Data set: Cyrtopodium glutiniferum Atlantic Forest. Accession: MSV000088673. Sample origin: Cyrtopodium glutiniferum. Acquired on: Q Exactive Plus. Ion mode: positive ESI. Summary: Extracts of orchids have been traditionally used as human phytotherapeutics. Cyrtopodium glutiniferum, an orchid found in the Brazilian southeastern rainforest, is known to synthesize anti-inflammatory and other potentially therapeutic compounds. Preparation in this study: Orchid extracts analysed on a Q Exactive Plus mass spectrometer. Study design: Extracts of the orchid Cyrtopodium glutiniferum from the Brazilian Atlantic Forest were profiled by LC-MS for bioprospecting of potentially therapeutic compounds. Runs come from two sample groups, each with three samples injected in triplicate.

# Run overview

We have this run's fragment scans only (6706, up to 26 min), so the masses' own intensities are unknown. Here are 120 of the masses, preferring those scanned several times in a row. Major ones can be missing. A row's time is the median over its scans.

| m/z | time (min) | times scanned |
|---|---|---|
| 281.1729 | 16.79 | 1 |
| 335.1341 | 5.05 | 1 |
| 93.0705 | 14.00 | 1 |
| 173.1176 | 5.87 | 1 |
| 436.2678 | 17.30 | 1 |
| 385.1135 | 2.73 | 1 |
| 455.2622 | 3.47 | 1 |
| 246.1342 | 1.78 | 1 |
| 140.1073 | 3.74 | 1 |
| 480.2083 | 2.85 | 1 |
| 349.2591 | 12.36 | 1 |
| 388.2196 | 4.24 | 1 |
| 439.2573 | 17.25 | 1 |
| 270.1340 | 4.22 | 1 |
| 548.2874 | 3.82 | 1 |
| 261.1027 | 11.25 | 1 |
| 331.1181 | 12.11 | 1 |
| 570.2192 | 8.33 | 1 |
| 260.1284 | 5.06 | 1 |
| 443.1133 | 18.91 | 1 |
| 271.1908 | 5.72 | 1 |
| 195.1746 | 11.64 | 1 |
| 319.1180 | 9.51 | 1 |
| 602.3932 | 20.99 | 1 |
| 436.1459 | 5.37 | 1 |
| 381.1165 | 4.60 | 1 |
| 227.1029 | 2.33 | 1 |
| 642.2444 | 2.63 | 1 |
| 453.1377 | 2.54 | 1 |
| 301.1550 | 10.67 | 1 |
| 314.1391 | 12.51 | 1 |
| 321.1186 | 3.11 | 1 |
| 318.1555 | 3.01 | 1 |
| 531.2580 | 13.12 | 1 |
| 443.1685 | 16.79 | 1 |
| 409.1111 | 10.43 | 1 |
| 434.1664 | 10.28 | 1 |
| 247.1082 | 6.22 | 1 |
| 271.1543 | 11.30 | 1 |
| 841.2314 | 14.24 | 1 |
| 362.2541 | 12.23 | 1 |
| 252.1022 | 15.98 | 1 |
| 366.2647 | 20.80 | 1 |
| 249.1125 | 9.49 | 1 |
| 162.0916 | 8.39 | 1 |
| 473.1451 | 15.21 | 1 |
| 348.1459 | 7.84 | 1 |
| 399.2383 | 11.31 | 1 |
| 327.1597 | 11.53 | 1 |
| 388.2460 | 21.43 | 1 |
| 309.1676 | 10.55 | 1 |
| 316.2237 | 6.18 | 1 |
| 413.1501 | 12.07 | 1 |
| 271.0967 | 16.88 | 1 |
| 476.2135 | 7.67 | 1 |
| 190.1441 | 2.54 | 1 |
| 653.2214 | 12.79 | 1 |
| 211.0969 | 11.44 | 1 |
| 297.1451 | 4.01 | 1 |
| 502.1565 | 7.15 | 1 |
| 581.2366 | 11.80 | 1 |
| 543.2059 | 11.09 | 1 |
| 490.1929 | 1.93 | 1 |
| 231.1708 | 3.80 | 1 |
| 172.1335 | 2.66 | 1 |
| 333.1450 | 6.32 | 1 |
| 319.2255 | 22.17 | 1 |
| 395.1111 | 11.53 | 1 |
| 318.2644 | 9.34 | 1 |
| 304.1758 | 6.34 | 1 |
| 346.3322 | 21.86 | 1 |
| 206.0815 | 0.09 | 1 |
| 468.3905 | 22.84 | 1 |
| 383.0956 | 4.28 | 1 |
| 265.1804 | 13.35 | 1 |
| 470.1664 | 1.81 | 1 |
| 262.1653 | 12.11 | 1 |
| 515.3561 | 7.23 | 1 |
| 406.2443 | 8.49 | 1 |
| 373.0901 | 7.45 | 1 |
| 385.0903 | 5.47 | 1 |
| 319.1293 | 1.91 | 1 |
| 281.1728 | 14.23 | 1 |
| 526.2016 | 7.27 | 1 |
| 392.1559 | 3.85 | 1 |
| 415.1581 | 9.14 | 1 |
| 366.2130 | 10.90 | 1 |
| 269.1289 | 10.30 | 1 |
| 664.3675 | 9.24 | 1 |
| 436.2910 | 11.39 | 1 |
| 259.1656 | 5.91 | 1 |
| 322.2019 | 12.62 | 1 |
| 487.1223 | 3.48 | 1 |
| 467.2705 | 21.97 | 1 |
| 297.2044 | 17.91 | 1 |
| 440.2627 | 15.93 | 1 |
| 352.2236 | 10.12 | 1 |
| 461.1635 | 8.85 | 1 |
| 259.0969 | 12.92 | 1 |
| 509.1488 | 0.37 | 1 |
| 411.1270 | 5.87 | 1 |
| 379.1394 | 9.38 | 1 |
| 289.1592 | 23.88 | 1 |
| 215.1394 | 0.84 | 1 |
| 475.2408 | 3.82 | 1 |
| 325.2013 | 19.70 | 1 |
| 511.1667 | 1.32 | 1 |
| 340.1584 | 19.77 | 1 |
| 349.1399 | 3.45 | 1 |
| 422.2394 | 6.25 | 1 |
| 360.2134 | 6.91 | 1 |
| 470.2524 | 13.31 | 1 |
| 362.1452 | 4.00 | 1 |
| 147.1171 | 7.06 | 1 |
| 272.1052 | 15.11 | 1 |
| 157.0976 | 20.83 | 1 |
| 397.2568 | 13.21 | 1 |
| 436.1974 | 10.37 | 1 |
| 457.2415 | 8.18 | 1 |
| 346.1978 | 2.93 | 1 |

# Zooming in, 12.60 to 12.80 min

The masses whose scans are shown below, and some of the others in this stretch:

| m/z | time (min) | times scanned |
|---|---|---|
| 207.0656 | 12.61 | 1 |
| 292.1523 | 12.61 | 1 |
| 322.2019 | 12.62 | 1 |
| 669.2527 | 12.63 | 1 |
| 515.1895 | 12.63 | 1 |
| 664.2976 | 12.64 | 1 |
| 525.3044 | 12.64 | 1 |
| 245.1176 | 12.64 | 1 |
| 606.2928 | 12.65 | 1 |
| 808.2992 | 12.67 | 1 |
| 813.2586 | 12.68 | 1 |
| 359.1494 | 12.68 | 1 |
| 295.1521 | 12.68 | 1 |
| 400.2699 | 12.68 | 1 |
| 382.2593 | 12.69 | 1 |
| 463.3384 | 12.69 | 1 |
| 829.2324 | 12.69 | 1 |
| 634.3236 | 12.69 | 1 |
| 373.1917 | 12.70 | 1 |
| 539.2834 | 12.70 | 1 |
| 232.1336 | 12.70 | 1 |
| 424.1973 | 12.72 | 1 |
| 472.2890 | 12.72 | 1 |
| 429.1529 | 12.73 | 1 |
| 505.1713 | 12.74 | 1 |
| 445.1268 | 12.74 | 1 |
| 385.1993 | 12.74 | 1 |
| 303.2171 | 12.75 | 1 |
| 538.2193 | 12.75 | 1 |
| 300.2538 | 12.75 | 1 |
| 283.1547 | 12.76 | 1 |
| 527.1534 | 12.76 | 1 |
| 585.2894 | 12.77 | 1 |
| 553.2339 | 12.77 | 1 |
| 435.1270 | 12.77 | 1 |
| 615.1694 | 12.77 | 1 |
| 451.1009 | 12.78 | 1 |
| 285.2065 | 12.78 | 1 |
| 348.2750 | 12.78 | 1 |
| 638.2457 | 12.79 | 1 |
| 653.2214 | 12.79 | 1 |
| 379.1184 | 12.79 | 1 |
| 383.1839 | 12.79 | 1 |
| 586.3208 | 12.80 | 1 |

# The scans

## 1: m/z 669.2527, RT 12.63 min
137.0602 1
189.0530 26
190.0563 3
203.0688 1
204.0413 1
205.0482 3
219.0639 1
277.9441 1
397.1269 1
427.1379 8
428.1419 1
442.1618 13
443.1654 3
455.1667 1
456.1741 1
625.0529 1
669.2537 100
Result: Likely formula C33H42O13 ([M+Na]+, ion C33H42NaO13+). Likely class: Furanoid lignans.
Structure candidates for C33H42O13 [M+Na]+, most likely first: COc1cc(CC2COC(c3cc(OC)c(OC(CO)C(O)c4cc(OC)c(O)c(OC)c4)c(OC)c3)C2CO)cc(OC)c1O (in silico) (13%) | other (87%)
Assigned peaks: 189.0530 C9H10NaO3+ | 205.0482 C9H10NaO4+ | 427.1379 C21H24NaO8+ | 442.1618 C22H27NaO8+• | 669.2537 C33H42NaO13+ (precursor)

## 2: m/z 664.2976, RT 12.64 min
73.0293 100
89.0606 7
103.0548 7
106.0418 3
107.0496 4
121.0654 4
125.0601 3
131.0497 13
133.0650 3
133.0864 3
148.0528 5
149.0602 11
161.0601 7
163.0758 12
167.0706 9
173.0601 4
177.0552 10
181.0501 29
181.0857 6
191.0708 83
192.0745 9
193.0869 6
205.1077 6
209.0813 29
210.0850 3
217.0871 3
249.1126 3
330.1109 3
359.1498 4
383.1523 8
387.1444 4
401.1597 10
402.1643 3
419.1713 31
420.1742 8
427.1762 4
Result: Appears at about the same time as scan 1, and the two masses fit one molecule, C33H42O13, as [M+Na]+ there and [M+NH4]+ here. The ion is then C33H46NO13+.
Assigned peaks: 73.0293 C3H5O2+ | 89.0606 C4H9O2+ | 103.0548 C8H7+ | 121.0654 C8H9O+ | 131.0497 C9H7O+ | 149.0602 C9H9O2+ | 161.0601 C10H9O2+ | 163.0758 C10H11O2+ | 167.0706 C9H11O3+ | 177.0552 C10H9O3+ | 181.0501 C9H9O4+ | 191.0708 C11H11O3+ | 193.0869 C11H13O3+ | 205.1077 C9H17O5+ | 209.0813 C11H13O4+ | 419.1713 C22H27O8+

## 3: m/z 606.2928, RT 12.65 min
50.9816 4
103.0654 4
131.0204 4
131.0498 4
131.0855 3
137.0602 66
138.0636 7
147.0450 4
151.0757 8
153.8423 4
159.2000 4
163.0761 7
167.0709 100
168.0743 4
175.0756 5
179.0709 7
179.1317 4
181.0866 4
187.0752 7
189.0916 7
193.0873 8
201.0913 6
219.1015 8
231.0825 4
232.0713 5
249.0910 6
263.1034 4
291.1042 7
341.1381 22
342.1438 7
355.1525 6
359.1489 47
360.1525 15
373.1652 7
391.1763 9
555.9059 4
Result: Likely formula C31H40O11 ([M+NH4]+, ion C31H44NO11+).
Assigned peaks: 137.0602 C8H9O2+ | 147.0450 C9H7O2+ | 151.0757 C9H11O2+ | 163.0761 C10H11O2+ | 167.0709 C9H11O3+ | 175.0756 C11H11O2+ | 179.0709 C10H11O3+ | 181.0866 C10H13O3+ | 189.0916 C12H13O2+ | 193.0873 C11H13O3+ | 201.0913 C13H13O2+ | 231.0825 C17H11O+ | 391.1763 C21H27O7+

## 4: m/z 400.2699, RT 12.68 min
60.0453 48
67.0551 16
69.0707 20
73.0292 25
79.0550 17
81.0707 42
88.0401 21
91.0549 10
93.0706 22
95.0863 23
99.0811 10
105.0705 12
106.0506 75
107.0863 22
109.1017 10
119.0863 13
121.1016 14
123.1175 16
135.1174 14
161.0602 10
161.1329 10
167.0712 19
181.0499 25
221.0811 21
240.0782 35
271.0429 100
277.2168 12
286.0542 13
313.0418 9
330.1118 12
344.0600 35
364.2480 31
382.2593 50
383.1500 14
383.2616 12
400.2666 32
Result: Likely formula C21H37NO6 ([M+H]+, ion C21H38NO6+).
Assigned peaks: 60.0453 C2H6NO+ | 67.0551 C5H7+ | 69.0707 C5H9+ | 73.0292 C3H5O2+ | 79.0550 C6H7+ | 81.0707 C6H9+ | 88.0401 C3H6NO2+ | 91.0549 C7H7+ | 93.0706 C7H9+ | 95.0863 C7H11+ | 99.0811 C6H11O+ | 105.0705 C8H9+ | 106.0506 C3H8NO3+ | 107.0863 C8H11+ | 109.1017 C8H13+ | 119.0863 C9H11+ | 121.1016 C9H13+ | 123.1175 C9H15+ | 135.1174 C10H15+ | 161.0602 C10H9O2+ | 161.1329 C12H17+ | 167.0712 C9H11O3+ | 181.0499 C9H9O4+ | 277.2168 C18H29O2+

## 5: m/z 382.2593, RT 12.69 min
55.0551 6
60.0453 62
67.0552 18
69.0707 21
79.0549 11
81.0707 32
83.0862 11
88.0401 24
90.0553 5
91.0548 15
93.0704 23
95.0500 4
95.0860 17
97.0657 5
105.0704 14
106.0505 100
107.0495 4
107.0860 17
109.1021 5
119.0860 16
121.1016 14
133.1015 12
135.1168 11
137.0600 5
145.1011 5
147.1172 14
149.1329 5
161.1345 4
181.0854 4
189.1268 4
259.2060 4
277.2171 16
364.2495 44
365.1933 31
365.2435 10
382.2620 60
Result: The ion is C21H36NO5+. Likely class: Carboxylic acids and derivatives.
Assigned peaks: 55.0551 C4H7+ | 60.0453 C2H6NO+ | 67.0552 C5H7+ | 69.0707 C5H9+ | 79.0549 C6H7+ | 81.0707 C6H9+ | 83.0862 C6H11+ | 88.0401 C3H6NO2+ | 90.0553 C3H8NO2+ | 91.0548 C7H7+ | 93.0704 C7H9+ | 95.0860 C7H11+ | 97.0657 C6H9O+ | 105.0704 C8H9+ | 106.0505 C3H8NO3+ | 107.0860 C8H11+ | 109.1021 C8H13+ | 119.0860 C9H11+ | 121.1016 C9H13+ | 133.1015 C10H13+ | 135.1168 C10H15+ | 137.0600 C8H9O2+ | 145.1011 C11H13+ | 147.1172 C11H15+ | 149.1329 C11H17+ | 277.2171 C18H29O2+ | 364.2495 C21H34NO4+ (H2O lost) | 382.2620 C21H36NO5+ (precursor)

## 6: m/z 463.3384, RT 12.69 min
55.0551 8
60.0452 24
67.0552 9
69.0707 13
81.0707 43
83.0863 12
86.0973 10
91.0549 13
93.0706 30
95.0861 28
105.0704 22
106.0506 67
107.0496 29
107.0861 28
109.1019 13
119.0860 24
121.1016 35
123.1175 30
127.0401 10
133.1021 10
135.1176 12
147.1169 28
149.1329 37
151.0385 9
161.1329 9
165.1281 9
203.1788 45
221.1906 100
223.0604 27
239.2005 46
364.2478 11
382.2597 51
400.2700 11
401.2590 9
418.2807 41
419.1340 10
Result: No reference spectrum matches. Ranked ion formulas (unconfirmed): C23H47N2O7+, score 0.24. Losses from the precursor: C2H7N to 418.2807. Fragments with one fitting formula: 165.1281 C11H17O+, 161.1329 C12H17+, 149.1329 C11H17+, 135.1176 C10H15+, 133.1021 C10H13+, 127.0401 C6H7O3+, 123.1175 C9H15+, 121.1016 C9H13+, 119.0860 C9H11+, 109.1019 C8H13+, 107.0861 C8H11+, 107.0496 C7H7O+, 106.0506 C3H8NO3+, 105.0704 C8H9+, 95.0861 C7H11+, 93.0706 C7H9+, 91.0549 C7H7+, 86.0973 C5H12N+, 83.0863 C6H11+, 81.0707 C6H9+, 69.0707 C5H9+, 60.0452 C2H6NO+.

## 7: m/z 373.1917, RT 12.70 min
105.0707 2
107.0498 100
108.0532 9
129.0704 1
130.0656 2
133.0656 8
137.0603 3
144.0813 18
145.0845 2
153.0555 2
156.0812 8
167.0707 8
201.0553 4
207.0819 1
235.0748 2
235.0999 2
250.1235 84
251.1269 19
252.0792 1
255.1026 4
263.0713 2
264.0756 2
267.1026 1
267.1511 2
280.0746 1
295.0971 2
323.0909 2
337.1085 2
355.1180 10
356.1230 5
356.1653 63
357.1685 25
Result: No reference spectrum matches. Ranked ion formulas (unconfirmed): C16H29N4O4S+, score 0.32. Losses from the precursor: NH3 to 356.1653. Fragments with one fitting formula: 156.0812 C11H10N+, 144.0813 C10H10N+, 107.0498 C7H7O+.

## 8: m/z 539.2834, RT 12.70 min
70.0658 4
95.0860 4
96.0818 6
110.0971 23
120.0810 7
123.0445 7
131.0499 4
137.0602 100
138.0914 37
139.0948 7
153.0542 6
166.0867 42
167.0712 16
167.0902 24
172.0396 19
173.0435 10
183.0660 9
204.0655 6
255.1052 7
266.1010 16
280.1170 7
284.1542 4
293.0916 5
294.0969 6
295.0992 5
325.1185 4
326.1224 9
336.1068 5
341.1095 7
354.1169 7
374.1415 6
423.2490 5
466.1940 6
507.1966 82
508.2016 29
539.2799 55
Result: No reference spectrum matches. Formula: undetermined. Fragments with one fitting formula: 167.0712 C9H11O3+, 123.0445 C7H7O2+, 120.0810 C8H10N+, 110.0971 C7H12N+.

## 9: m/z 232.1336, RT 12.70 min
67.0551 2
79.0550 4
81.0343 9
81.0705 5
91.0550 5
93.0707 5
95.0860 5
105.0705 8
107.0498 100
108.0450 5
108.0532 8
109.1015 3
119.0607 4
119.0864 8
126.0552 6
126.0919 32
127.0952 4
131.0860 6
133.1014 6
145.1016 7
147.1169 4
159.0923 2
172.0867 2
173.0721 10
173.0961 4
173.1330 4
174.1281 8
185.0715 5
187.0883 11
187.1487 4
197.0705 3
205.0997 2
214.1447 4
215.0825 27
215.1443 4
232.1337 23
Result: Likely formula C14H17NO2 ([M+H]+, ion C14H18NO2+).
Assigned peaks: 81.0343 C5H5O+ | 81.0705 C6H9+ | 91.0550 C7H7+ | 93.0707 C7H9+ | 95.0860 C7H11+ | 105.0705 C8H9+ | 107.0498 C7H7O+ | 108.0450 C6H6NO+ | 119.0864 C9H11+ | 126.0552 C6H8NO2+ | 126.0919 C7H12NO+ | 131.0860 C10H11+ | 133.1014 C10H13+ (C4H5NO2 lost) | 145.1016 C11H13+ (C3H5NO2 lost) | 173.0961 C12H13O+ (C2H5NO lost) | 174.1281 C12H16N+ (C2H2O2 lost) | 232.1337 C14H18NO2+ (precursor)

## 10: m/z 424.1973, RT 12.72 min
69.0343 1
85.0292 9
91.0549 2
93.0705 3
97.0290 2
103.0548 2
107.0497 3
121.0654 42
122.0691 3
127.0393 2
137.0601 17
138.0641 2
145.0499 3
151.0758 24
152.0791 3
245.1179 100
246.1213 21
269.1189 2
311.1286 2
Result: Likely formula C21H26O8 ([M+NH4]+, ion C21H30NO8+). Likely class: Stilbenes.
Assigned peaks: 85.0292 C4H5O2+ | 121.0654 C8H9O+ | 137.0601 C8H9O2+ | 151.0758 C9H11O2+ | 245.1179 C15H17O3+

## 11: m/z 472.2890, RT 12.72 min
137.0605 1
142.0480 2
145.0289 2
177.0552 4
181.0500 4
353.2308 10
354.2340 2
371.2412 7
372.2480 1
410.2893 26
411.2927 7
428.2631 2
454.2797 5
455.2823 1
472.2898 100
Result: Likely formula C22H43NO8 ([M+Na]+, ion C22H43NNaO8+).
Assigned peaks: 142.0480 C4H9NNaO3+ | 145.0289 C9H5O2+ | 177.0552 C10H9O3+ | 181.0500 C9H9O4+ | 353.2308 C18H34NaO5+ | 410.2893 C21H41NNaO5+ (CH2O3 lost) | 428.2631 C20H39NNaO7+ (C2H4O lost) | 454.2797 C22H41NNaO7+ (H2O lost) | 472.2898 C22H43NNaO8+ (precursor)

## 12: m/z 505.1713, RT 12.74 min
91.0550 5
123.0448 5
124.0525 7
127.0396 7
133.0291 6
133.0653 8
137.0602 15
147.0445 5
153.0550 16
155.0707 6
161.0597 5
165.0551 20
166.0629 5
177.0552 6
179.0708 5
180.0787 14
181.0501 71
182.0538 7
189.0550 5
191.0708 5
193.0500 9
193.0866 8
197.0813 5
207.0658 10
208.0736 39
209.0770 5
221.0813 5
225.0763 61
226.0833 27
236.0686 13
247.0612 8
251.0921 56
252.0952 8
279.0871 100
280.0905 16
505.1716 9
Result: Best ion formula, uncertain: C25H29O11+.
Assigned peaks: 91.0550 C7H7+ | 123.0448 C7H7O2+ | 127.0396 C6H7O3+ | 133.0291 C8H5O2+ | 133.0653 C9H9O+ | 137.0602 C8H9O2+ | 147.0445 C9H7O2+ | 153.0550 C8H9O3+ | 155.0707 C8H11O3+ | 161.0597 C10H9O2+ | 165.0551 C9H9O3+ | 177.0552 C10H9O3+ | 179.0708 C10H11O3+ | 180.0787 C10H12O3+• | 181.0501 C9H9O4+ | 189.0550 C11H9O3+ | 191.0708 C11H11O3+ | 193.0500 C10H9O4+ | 193.0866 C11H13O3+ | 197.0813 C10H13O4+ | 207.0658 C11H11O4+ | 208.0736 C11H12O4+• | 221.0813 C12H13O4+ | 225.0763 C11H13O5+ | 236.0686 C12H12O5+• | 247.0612 C13H11O5+ | 251.0921 C13H15O5+ | 279.0871 C14H15O6+ | 505.1716 C25H29O11+ (precursor)

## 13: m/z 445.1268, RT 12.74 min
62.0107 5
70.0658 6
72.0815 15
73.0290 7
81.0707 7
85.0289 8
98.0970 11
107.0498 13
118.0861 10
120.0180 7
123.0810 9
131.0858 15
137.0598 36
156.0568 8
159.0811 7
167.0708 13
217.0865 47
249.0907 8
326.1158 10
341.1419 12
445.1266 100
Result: Appears at about the same time as scan 10, and together they fit one molecule, C21H26O8, as [M+NH4]+ there and [M+K]+ here. Going by this scan only: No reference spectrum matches. Formula: undetermined. Fragments with one fitting formula: 156.0568 C9H6N3+, 131.0858 C10H11+, 123.0810 C8H11O+, 107.0498 C7H7O+, 98.0970 C6H12N+, 85.0289 C4H5O2+, 81.0707 C6H9+, 73.0290 C3H5O2+, 72.0815 C4H10N+, 70.0658 C4H8N+.

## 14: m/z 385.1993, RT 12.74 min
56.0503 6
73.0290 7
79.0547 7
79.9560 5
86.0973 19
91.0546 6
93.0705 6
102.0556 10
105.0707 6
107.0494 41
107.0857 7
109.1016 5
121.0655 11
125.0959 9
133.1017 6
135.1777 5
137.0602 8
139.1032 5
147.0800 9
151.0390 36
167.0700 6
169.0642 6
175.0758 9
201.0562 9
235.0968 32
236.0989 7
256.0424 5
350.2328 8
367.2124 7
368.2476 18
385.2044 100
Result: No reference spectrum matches. Formula: undetermined. Fragments with one fitting formula: 133.1017 C10H13+, 121.0655 C8H9O+, 109.1016 C8H13+, 107.0857 C8H11+, 107.0494 C7H7O+, 105.0707 C8H9+, 102.0556 C4H8NO2+, 93.0705 C7H9+, 91.0546 C7H7+, 86.0973 C5H12N+, 79.0547 C6H7+, 73.0290 C3H5O2+, 56.0503 C3H6N+. Often a marker: 91.0546 (benzyl or tropylium), 86.0973 (leucine or isoleucine immonium); isomers are possible.

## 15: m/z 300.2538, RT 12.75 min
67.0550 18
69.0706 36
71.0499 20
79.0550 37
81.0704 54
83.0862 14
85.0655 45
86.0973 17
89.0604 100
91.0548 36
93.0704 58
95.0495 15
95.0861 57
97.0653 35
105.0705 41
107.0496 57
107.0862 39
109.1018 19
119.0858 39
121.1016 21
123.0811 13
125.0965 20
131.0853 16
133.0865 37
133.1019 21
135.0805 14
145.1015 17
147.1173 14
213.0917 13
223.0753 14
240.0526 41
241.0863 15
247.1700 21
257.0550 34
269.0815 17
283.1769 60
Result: Likely formula C17H30O3 ([M+NH4]+, ion C17H34NO3+).
Assigned peaks: 67.0550 C5H7+ | 69.0706 C5H9+ | 71.0499 C4H7O+ | 79.0550 C6H7+ | 81.0704 C6H9+ | 83.0862 C6H11+ | 85.0655 C5H9O+ | 91.0548 C7H7+ | 93.0704 C7H9+ | 95.0495 C6H7O+ | 95.0861 C7H11+ | 97.0653 C6H9O+ | 105.0705 C8H9+ | 107.0496 C7H7O+ | 107.0862 C8H11+ | 109.1018 C8H13+ | 119.0858 C9H11+ | 121.1016 C9H13+ | 123.0811 C8H11O+ | 125.0965 C8H13O+ | 131.0853 C10H11+ | 133.1019 C10H13+ | 135.0805 C9H11O+ | 145.1015 C11H13+ | 147.1173 C11H15+

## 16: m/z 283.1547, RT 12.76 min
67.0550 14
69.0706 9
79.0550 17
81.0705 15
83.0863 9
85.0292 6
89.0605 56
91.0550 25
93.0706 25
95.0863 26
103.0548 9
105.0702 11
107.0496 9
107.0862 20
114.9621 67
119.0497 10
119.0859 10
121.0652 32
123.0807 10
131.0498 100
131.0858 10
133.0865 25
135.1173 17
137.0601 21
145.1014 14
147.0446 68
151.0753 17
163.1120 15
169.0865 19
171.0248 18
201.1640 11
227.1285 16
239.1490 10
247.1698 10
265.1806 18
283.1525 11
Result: Likely formula C15H22O5 ([M+H]+, ion C15H23O5+).
Assigned peaks: 67.0550 C5H7+ | 69.0706 C5H9+ | 79.0550 C6H7+ | 81.0705 C6H9+ | 83.0863 C6H11+ | 85.0292 C4H5O2+ | 89.0605 C4H9O2+ | 91.0550 C7H7+ | 93.0706 C7H9+ | 95.0863 C7H11+ | 103.0548 C8H7+ | 105.0702 C8H9+ | 107.0496 C7H7O+ | 107.0862 C8H11+ | 119.0497 C8H7O+ | 119.0859 C9H11+ | 121.0652 C8H9O+ | 123.0807 C8H11O+ | 131.0498 C9H7O+ | 131.0858 C10H11+ | 133.0865 C6H13O3+ | 135.1173 C10H15+ | 137.0601 C8H9O2+ | 145.1014 C11H13+ | 147.0446 C9H7O2+ | 151.0753 C9H11O2+ | 163.1120 C11H15O+ | 169.0865 C9H13O3+ | 227.1285 C12H19O4+ (C3H4O lost) | 283.1525 C15H23O5+ (precursor)

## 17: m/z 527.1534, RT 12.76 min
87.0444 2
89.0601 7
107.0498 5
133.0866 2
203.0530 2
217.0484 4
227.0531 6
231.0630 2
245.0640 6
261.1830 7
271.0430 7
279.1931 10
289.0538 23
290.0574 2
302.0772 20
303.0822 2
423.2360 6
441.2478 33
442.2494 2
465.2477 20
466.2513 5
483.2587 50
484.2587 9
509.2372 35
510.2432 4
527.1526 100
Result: Best ion formula, uncertain: C25H28NaO11+. Another ion of the same compound would help confirm this.

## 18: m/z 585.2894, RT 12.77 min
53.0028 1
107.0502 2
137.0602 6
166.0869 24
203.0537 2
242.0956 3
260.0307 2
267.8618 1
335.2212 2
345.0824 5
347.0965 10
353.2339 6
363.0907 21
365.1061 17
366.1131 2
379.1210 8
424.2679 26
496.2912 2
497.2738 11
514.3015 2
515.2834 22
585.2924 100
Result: Likely formula C27H46O12 ([M+Na]+, ion C27H46NaO12+).
Assigned peaks: 107.0502 C7H7O+ | 137.0602 C8H9O2+ | 203.0537 C6H12NaO6+ | 242.0956 C15H14O3+• | 335.2212 C18H32NaO4+ | 347.0965 C12H20NaO10+ | 353.2339 C20H33O5+ | 363.0907 C12H20NaO11+ | 497.2738 C24H42NaO9+ (C3H4O3 lost) | 585.2924 C27H46NaO12+ (precursor)

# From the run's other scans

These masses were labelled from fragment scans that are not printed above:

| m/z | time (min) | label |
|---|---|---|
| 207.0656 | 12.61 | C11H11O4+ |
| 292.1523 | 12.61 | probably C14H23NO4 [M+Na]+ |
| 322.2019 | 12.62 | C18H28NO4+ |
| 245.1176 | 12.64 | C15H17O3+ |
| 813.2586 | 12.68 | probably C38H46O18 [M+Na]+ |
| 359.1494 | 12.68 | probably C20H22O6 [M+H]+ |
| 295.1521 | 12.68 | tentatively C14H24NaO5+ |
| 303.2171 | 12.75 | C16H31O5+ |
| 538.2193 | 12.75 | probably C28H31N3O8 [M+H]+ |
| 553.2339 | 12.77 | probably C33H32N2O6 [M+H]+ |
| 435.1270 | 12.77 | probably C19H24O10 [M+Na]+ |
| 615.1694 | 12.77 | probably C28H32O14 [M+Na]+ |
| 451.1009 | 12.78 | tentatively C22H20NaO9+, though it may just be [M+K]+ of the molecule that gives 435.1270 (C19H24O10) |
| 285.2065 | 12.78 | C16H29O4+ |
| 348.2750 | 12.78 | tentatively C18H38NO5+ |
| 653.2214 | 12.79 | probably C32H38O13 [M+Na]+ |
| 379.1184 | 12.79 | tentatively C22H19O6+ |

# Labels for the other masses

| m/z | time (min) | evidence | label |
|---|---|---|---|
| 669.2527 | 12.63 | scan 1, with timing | probably [M+Na]+ of the molecule that gives 664.2976 (C33H42O13) |
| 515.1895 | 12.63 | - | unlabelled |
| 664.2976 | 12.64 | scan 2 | probably C33H42O13 [M+NH4]+ |
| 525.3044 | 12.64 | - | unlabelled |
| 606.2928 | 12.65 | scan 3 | probably C31H40O11 [M+NH4]+ |
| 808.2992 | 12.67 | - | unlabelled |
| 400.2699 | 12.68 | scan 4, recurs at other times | probably C21H37NO6 [M+H]+ (perhaps background, or a peak's tail) |
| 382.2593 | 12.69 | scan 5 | C21H36NO5+ |
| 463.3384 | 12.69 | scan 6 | unlabelled |
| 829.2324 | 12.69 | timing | probably [M+K]+ of the molecule that gives 813.2586 (C38H46O18) |
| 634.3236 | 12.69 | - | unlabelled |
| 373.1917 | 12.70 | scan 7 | unlabelled |
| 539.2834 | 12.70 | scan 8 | unlabelled |
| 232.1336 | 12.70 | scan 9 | probably C14H17NO2 [M+H]+ |
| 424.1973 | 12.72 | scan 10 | probably C21H26O8 [M+NH4]+ |
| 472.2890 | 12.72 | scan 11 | probably C22H43NO8 [M+Na]+ |
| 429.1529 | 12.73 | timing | probably [M+Na]+ of the molecule that gives 424.1973 (C21H26O8) |
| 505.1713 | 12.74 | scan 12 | tentatively C25H29O11+ |
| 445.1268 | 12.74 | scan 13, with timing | probably [M+K]+ of the molecule that gives 424.1973 (C21H26O8) |
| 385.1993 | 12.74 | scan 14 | unlabelled |
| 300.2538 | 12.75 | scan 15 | probably C17H30O3 [M+NH4]+ |
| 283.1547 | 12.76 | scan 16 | probably C15H22O5 [M+H]+ |
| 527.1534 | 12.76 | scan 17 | tentatively C25H28NaO11+ |
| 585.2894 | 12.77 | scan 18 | probably C27H46O12 [M+Na]+ |
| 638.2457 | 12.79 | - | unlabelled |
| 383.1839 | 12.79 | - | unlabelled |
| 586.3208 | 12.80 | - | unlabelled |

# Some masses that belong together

- At 12.64 min, 2 masses probably come from one molecule, C33H42O13: 664.2976 [M+NH4]+ and 669.2527 [M+Na]+.
- At 12.68 min, 2 masses probably come from one molecule, C38H46O18: 813.2586 [M+Na]+ and 829.2324 [M+K]+.
- At 12.72 min, 3 masses probably come from one molecule, C21H26O8: 424.1973 [M+NH4]+, 429.1529 [M+Na]+ and 445.1268 [M+K]+.